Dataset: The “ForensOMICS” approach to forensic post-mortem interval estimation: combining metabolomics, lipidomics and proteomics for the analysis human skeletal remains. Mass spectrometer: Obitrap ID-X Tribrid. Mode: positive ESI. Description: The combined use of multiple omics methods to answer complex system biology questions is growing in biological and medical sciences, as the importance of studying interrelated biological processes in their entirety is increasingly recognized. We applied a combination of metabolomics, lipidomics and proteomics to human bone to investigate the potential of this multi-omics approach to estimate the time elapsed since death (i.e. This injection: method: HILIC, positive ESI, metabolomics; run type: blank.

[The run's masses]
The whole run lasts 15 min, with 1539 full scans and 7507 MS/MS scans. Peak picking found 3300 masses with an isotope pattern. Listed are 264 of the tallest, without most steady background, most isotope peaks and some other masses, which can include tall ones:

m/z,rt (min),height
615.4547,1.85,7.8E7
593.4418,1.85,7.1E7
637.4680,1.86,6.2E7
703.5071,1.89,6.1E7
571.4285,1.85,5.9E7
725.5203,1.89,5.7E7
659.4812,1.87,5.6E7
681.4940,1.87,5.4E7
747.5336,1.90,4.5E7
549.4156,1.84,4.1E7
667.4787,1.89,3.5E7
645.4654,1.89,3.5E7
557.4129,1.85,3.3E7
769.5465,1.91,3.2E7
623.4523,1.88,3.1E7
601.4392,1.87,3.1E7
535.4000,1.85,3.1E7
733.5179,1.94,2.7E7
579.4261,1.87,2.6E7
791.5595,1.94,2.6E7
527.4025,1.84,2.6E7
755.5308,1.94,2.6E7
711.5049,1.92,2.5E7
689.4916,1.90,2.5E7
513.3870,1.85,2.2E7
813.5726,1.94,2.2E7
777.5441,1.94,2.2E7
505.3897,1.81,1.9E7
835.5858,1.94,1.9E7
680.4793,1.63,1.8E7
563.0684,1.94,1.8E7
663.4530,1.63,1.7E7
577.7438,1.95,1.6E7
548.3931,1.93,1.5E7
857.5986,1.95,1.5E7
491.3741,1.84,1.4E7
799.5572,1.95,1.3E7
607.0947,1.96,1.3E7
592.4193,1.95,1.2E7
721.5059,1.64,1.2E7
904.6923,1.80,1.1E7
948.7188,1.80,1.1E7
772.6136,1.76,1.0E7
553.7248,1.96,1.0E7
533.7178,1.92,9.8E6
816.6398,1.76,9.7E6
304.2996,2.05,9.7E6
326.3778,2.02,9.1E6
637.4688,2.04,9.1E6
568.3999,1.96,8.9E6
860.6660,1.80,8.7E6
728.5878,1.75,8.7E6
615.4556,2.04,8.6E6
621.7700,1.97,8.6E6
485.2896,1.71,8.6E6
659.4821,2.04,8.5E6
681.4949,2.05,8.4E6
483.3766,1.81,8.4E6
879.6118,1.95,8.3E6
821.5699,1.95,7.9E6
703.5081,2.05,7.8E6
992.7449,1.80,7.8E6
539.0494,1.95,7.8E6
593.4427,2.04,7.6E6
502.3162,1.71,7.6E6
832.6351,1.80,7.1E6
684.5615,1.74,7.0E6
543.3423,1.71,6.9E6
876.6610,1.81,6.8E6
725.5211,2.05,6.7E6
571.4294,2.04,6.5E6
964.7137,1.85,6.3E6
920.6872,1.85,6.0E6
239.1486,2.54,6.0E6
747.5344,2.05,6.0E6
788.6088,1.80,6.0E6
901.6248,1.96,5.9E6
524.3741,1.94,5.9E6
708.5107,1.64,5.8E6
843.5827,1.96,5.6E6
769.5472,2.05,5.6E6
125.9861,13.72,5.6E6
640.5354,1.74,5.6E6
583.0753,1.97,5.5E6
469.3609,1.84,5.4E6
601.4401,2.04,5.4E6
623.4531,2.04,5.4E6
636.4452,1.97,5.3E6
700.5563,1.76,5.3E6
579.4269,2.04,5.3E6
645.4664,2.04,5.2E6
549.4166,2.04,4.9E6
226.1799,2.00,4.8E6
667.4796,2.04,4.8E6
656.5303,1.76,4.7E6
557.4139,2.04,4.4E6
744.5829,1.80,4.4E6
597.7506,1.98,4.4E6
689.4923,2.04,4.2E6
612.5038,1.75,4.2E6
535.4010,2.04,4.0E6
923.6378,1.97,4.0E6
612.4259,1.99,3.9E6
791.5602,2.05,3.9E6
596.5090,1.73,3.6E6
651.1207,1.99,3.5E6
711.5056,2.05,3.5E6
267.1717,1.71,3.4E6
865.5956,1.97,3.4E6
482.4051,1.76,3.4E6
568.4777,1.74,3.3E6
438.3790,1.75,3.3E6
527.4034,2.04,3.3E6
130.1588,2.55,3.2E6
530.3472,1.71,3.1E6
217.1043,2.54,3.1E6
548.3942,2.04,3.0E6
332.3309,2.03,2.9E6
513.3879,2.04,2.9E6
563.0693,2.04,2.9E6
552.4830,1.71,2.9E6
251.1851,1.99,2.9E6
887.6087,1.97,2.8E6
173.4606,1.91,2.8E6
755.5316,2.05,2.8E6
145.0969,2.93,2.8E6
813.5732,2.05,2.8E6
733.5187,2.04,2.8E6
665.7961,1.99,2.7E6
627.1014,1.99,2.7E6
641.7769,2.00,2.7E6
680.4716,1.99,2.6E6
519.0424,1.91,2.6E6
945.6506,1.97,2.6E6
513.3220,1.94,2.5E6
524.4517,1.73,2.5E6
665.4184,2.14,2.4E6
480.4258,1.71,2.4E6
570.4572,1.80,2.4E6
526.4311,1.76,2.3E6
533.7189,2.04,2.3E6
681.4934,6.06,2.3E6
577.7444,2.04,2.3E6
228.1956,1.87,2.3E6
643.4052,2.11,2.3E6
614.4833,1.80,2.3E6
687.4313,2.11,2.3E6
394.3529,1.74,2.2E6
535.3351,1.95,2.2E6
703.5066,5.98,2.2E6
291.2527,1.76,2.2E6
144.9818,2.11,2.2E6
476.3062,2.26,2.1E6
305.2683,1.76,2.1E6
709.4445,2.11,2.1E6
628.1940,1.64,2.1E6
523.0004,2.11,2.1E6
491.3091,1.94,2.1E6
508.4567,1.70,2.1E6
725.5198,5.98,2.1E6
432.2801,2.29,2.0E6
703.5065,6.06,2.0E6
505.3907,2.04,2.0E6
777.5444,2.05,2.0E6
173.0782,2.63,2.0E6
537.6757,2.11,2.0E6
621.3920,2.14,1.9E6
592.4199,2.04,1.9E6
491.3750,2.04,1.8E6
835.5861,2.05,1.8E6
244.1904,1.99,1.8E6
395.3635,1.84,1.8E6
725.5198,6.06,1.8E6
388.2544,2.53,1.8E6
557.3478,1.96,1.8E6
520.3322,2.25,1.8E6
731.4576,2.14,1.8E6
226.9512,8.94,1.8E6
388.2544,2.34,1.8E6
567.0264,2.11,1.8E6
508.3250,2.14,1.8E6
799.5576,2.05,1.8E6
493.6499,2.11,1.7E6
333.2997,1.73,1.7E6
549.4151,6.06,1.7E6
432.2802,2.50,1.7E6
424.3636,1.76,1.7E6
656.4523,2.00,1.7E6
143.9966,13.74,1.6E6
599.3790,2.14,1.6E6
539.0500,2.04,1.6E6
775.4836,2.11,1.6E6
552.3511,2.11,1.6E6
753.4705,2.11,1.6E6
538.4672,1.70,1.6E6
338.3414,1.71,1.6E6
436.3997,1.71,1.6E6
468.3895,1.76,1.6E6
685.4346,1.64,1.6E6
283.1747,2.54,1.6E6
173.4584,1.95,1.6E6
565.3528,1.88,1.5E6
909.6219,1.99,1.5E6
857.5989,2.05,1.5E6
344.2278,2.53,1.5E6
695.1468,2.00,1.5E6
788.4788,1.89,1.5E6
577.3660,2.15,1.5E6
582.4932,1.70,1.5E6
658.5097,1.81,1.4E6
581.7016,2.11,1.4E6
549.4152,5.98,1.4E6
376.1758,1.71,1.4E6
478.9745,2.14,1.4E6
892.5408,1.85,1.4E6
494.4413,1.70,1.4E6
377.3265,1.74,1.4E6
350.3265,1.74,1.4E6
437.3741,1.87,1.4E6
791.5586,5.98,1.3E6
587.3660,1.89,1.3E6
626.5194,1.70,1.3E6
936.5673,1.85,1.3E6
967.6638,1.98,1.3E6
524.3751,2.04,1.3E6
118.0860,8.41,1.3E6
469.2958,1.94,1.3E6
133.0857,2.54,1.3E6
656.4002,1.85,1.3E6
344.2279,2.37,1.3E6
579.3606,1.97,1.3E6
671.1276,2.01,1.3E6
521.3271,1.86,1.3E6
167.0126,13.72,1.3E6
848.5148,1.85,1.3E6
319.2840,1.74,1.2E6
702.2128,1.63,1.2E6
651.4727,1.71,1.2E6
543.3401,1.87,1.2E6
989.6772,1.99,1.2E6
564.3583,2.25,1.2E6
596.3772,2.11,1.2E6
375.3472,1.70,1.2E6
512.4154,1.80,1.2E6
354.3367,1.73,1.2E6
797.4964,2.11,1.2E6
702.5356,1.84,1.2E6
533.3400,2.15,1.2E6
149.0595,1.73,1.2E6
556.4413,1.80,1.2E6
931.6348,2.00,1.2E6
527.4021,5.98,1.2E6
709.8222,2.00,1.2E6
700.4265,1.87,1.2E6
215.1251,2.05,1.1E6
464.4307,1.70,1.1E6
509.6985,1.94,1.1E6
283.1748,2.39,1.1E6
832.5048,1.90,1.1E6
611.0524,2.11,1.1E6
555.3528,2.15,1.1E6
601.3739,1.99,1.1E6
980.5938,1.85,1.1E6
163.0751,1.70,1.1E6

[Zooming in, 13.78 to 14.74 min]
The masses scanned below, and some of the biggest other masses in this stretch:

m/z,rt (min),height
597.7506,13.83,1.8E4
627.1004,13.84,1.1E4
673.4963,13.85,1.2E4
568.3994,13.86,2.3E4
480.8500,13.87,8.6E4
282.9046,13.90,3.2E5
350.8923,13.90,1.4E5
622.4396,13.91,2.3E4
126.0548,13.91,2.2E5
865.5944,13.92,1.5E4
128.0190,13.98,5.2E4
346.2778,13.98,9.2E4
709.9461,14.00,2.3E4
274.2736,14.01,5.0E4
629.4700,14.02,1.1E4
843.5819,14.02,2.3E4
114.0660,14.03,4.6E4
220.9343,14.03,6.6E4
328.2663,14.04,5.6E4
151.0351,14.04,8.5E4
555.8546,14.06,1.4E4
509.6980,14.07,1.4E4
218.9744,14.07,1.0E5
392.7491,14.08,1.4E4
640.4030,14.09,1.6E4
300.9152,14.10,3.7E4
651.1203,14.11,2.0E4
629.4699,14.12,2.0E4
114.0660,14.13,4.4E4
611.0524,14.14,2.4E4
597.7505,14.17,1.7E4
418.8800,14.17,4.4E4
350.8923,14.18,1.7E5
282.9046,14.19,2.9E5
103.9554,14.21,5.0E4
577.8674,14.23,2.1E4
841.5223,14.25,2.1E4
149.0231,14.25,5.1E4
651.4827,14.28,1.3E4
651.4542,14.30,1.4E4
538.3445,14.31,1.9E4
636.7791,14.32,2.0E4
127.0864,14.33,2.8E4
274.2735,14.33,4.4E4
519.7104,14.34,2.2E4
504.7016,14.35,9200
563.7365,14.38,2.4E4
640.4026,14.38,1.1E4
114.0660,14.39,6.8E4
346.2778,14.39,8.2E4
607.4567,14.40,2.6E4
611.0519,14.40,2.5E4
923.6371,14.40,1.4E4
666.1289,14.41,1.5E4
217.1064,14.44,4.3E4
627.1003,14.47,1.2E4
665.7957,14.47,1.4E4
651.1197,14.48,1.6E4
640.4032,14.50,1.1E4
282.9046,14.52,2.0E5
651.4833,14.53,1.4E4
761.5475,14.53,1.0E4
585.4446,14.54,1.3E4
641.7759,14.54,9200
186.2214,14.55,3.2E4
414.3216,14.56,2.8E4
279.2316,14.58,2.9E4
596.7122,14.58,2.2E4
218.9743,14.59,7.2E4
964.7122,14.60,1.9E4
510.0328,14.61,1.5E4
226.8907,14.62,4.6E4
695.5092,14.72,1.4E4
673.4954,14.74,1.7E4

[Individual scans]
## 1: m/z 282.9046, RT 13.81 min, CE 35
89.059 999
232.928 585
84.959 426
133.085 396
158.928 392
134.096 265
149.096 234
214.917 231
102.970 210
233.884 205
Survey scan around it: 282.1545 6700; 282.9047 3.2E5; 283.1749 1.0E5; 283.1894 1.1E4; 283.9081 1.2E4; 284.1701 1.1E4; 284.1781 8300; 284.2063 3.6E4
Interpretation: Reads as inorganic or metal-containing ion. This scan alone may not settle the call.

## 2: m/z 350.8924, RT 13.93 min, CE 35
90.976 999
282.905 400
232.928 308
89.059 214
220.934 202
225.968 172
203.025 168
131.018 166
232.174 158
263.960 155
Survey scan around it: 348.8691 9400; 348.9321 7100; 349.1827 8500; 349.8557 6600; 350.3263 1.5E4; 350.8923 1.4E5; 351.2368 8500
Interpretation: Reads as inorganic or metal-containing ion.

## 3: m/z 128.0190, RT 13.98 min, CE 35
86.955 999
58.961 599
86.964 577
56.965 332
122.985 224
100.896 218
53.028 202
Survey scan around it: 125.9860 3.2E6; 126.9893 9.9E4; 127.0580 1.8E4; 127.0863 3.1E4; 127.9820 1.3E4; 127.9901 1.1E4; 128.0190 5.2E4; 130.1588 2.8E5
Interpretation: Reads as inorganic or metal-containing ion.

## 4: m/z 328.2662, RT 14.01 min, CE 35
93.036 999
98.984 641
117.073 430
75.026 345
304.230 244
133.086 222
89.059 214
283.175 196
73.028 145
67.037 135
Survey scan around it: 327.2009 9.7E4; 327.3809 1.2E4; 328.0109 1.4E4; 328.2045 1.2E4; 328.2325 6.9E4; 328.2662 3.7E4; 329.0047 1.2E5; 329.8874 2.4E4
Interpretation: Unassigned. The spectrum may be mixed.

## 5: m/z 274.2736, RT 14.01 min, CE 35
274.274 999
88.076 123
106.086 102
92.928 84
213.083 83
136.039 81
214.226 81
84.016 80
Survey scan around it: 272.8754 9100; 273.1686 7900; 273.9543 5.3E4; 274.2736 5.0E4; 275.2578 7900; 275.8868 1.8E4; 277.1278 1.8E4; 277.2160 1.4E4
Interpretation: The ion is C16H36NO2+. The spectrum may be mixed.

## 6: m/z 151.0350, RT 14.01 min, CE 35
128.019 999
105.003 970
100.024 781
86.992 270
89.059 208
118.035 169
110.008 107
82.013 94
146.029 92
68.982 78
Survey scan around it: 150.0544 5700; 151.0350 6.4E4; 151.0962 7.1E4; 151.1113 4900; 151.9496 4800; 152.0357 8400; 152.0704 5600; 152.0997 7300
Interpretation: Reads as magnesium adduct ion (MgC5H7N2O2+). The spectrum may be mixed.

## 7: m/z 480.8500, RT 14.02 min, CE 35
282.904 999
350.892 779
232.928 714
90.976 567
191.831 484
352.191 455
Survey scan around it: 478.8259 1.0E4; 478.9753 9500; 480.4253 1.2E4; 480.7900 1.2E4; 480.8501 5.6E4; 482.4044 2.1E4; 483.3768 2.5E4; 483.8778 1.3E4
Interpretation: Reads as inorganic or metal-containing ion.

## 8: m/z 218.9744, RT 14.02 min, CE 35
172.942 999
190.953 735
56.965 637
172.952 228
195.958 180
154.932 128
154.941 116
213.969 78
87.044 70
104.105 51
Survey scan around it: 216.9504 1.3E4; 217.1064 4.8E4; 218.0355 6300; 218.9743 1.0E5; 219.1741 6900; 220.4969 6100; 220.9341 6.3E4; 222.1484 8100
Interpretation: Reads as inorganic or metal-containing ion.

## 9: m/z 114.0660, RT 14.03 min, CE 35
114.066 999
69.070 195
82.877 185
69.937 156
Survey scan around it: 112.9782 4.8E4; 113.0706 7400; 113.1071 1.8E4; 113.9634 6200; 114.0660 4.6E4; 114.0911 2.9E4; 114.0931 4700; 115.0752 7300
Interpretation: Tentative composition C4H8N3O+. This scan alone may not settle the call.

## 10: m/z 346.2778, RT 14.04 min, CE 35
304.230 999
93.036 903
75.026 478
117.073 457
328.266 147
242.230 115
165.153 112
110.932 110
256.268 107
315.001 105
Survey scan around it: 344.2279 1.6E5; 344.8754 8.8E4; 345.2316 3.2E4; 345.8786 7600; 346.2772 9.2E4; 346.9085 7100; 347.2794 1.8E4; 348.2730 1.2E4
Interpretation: Neutral losses: H2O to 328.266, C3H6 to 304.230. Ranked ion formulas (unconfirmed): C19H40NO2S+ 0.16.

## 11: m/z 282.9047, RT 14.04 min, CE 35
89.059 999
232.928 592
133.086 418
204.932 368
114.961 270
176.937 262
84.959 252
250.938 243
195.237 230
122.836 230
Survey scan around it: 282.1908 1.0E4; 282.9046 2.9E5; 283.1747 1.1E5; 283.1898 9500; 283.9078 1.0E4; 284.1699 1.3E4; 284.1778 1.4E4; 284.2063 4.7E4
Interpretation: Reads as inorganic or metal-containing ion. This scan alone may not settle the call.

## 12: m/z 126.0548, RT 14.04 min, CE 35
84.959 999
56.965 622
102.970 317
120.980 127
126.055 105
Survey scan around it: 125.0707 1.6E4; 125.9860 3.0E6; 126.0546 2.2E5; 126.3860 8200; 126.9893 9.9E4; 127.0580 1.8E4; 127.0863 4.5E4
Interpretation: The ion is C6H8NO2+. Some main peaks are unassigned, so the spectrum may be mixed. The spectrum may be mixed.

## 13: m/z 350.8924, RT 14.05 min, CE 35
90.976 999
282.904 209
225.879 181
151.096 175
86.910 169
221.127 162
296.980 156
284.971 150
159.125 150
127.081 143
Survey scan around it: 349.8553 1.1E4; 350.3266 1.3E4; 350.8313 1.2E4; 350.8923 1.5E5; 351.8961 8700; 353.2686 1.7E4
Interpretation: Reads as inorganic or metal-containing ion.

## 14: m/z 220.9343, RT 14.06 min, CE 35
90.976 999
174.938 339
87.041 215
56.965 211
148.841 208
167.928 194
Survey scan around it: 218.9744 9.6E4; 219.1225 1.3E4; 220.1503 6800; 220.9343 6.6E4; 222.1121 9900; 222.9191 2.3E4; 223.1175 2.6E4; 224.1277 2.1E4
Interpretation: Reads as inorganic or metal-containing ion.

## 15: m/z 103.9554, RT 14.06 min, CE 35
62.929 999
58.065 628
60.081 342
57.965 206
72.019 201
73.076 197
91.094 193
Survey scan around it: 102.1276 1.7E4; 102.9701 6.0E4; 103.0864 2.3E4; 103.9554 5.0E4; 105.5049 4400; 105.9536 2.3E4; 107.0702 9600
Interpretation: Unknown.

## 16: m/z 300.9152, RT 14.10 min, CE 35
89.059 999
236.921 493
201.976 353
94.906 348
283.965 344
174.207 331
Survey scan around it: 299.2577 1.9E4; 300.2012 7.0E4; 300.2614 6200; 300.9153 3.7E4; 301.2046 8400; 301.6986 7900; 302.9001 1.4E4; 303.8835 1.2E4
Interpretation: Reads as inorganic or metal-containing ion.

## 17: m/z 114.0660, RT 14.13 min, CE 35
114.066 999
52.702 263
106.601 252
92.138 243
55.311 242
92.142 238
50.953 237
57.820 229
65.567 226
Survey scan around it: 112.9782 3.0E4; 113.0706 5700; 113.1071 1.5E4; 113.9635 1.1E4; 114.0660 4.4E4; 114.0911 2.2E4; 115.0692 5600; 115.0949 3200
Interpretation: The ion is C4H8N3O+. This scan alone may not settle the call.

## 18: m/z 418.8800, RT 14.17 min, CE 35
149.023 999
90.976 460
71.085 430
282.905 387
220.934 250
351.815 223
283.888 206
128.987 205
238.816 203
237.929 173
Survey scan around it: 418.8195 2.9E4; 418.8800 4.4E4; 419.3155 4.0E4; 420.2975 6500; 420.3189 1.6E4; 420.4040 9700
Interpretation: Reads as inorganic or metal-containing ion. The spectrum may be mixed.

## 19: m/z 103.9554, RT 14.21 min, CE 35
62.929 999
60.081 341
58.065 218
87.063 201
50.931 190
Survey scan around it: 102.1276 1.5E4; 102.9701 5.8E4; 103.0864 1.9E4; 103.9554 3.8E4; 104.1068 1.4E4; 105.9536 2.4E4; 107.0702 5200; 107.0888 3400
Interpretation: Not annotated.

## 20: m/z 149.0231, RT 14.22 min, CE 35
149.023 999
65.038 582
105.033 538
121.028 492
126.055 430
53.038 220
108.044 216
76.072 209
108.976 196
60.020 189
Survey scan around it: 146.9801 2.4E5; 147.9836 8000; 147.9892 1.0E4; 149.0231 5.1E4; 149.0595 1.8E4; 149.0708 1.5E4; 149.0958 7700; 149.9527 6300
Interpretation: The ion is C8H5O3+.

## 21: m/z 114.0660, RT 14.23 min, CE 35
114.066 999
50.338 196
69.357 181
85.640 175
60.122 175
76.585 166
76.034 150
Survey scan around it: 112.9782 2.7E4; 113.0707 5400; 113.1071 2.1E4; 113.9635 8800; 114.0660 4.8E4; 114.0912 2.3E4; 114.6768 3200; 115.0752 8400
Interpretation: Tentative composition C4H8N3O+. This scan alone may not settle the call.

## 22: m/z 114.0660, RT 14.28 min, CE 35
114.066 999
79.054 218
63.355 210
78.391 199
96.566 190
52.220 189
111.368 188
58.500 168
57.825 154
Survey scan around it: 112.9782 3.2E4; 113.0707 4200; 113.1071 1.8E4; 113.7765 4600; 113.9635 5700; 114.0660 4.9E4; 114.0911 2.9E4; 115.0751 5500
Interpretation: Tentative composition C4H8N3O+. This scan alone may not settle the call.

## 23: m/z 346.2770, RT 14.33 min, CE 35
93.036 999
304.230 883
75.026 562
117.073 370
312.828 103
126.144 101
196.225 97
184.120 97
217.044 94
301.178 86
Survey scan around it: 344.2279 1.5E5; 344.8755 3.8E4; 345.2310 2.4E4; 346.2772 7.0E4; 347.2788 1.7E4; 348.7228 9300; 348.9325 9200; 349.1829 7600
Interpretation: Neutral losses: C3H6 to 304.230. Ranked ion formulas (unconfirmed): C19H40NO2S+ 0.18.

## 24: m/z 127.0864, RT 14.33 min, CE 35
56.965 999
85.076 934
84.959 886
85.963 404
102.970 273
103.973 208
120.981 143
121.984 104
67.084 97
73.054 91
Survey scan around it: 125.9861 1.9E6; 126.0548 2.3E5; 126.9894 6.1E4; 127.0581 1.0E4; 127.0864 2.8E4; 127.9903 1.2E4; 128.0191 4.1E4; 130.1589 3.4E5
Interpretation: Neutral losses: C2H2O to 85.076. The spectrum may be mixed.

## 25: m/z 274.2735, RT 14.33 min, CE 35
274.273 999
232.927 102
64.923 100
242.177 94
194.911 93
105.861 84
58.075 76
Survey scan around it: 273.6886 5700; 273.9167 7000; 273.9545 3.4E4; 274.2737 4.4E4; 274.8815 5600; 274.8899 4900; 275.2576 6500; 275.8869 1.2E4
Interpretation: Tentative composition C16H36NO2+. The spectrum may be mixed.

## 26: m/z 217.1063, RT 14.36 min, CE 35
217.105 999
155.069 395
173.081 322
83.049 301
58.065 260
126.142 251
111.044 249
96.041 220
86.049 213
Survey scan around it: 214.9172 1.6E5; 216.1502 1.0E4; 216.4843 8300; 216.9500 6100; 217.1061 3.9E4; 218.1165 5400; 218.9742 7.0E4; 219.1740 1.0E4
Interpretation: Tentative composition C9H14N4NaO+.

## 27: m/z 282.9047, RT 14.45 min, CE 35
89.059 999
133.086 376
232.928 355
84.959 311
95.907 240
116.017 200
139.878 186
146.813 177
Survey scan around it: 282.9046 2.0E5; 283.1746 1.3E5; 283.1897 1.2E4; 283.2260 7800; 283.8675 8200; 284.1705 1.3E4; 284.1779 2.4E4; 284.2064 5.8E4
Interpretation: Reads as inorganic or metal-containing ion. This scan alone may not settle the call.

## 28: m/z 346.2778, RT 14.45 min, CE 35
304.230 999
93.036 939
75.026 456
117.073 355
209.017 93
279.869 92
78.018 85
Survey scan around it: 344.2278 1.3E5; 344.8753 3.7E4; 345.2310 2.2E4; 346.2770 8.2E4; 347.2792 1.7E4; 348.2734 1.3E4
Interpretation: Neutral losses: C3H6 to 304.230. Ranked ion formulas (unconfirmed): C19H40NO2S+ 0.25.

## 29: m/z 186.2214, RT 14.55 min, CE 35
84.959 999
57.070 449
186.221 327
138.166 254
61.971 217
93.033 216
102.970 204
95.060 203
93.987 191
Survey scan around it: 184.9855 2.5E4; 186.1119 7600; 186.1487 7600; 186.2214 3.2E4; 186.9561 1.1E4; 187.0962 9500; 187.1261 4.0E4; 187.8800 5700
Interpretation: The ion is C12H28N+. This scan alone may not settle the call. Some main peaks are unassigned, so the spectrum may be mixed.

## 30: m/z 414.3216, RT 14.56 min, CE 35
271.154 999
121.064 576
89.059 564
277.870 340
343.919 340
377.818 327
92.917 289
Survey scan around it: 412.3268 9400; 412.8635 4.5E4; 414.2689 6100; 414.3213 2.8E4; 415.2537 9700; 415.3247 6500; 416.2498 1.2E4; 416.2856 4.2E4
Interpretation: Tentative composition C23H44NO5+.
Annotated peaks:
- 121.064 C8H9O+
- 271.154 C14H23O5+

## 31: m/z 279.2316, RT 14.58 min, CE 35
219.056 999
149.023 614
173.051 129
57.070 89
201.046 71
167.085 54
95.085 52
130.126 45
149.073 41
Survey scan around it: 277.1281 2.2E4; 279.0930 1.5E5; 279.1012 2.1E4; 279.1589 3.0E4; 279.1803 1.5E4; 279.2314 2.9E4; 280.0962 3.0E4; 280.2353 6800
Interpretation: The ion is C18H31O2+. This scan alone may not settle the call. Some main peaks are unassigned, so the spectrum may be mixed. The spectrum may be mixed.

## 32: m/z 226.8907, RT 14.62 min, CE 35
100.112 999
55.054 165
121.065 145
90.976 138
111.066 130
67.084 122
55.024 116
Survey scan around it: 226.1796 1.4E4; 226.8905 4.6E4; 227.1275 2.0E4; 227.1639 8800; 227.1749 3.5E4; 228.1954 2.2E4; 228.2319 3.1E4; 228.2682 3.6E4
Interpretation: Unknown. The spectrum may be mixed.

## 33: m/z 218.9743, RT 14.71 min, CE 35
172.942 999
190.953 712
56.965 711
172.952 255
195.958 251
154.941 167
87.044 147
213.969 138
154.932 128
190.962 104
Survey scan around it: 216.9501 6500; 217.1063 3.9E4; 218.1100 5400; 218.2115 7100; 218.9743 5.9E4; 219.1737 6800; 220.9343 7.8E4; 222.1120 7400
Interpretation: Reads as inorganic or metal-containing ion.

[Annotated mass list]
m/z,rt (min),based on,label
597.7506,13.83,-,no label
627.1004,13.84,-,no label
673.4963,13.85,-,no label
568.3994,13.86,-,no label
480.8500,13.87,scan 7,probably an inorganic or metal-containing ion
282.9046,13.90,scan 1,probably an inorganic or metal-containing ion
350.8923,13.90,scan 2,probably an inorganic or metal-containing ion
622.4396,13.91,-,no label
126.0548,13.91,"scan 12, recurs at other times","probably C6H8NO2+ (the spectrum may be mixed) (perhaps background, or a peak's tail)"
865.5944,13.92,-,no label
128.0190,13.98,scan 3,probably an inorganic or metal-containing ion
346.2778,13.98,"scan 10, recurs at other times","no label (perhaps background, or a peak's tail)"
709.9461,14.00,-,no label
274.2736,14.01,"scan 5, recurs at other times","probably C16H36NO2+ (the spectrum may be mixed) (perhaps background, or a peak's tail)"
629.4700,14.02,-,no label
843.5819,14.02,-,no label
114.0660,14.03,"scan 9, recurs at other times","tentatively C4H8N3O+ (perhaps background, or a peak's tail)"
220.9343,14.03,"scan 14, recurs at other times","probably an inorganic or metal-containing ion (perhaps background, or a peak's tail)"
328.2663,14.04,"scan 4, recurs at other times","no label (perhaps background, or a peak's tail)"
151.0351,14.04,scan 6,probably a magnesium adduct ion
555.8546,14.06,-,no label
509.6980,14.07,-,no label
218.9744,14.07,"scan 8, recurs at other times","probably an inorganic or metal-containing ion (perhaps background, or a peak's tail)"
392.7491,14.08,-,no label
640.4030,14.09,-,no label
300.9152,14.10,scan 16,probably an inorganic or metal-containing ion
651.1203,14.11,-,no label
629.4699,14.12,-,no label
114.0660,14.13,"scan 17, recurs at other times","probably C4H8N3O+ (perhaps background, or a peak's tail)"
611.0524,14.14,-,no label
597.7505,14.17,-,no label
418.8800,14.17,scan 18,probably an inorganic or metal-containing ion
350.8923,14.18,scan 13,probably an inorganic or metal-containing ion
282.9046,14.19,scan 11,probably an inorganic or metal-containing ion
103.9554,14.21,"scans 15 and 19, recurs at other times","no label (perhaps background, or a peak's tail)"
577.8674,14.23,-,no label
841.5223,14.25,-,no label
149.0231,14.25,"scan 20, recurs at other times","probably C8H5O3+ (perhaps background, or a peak's tail)"
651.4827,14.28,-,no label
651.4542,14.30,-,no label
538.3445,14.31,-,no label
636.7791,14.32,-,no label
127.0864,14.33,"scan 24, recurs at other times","no label (perhaps background, or a peak's tail)"
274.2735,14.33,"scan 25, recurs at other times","tentatively C16H36NO2+ (the spectrum may be mixed) (perhaps background, or a peak's tail)"
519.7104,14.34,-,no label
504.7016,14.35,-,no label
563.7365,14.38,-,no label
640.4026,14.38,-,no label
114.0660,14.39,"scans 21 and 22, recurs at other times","tentatively C4H8N3O+ (perhaps background, or a peak's tail)"
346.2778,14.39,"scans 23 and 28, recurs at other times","no label (perhaps background, or a peak's tail)"
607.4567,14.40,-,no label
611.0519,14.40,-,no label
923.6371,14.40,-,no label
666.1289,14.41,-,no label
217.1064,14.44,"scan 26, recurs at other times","tentatively C9H14N4NaO+ (perhaps background, or a peak's tail)"
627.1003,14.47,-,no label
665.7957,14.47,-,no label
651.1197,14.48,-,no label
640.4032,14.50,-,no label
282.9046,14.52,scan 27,probably an inorganic or metal-containing ion
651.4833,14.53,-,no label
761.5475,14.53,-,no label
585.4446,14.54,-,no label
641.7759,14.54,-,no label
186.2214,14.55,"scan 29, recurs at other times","probably C12H28N+ (the spectrum may be mixed) (perhaps background, or a peak's tail)"
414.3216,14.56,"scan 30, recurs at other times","tentatively C23H44NO5+ (perhaps background, or a peak's tail)"
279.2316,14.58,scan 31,probably C18H31O2+ (the spectrum may be mixed)
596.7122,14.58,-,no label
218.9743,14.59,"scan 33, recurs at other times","probably an inorganic or metal-containing ion (perhaps background, or a peak's tail)"
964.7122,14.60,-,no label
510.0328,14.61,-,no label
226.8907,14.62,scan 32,no label
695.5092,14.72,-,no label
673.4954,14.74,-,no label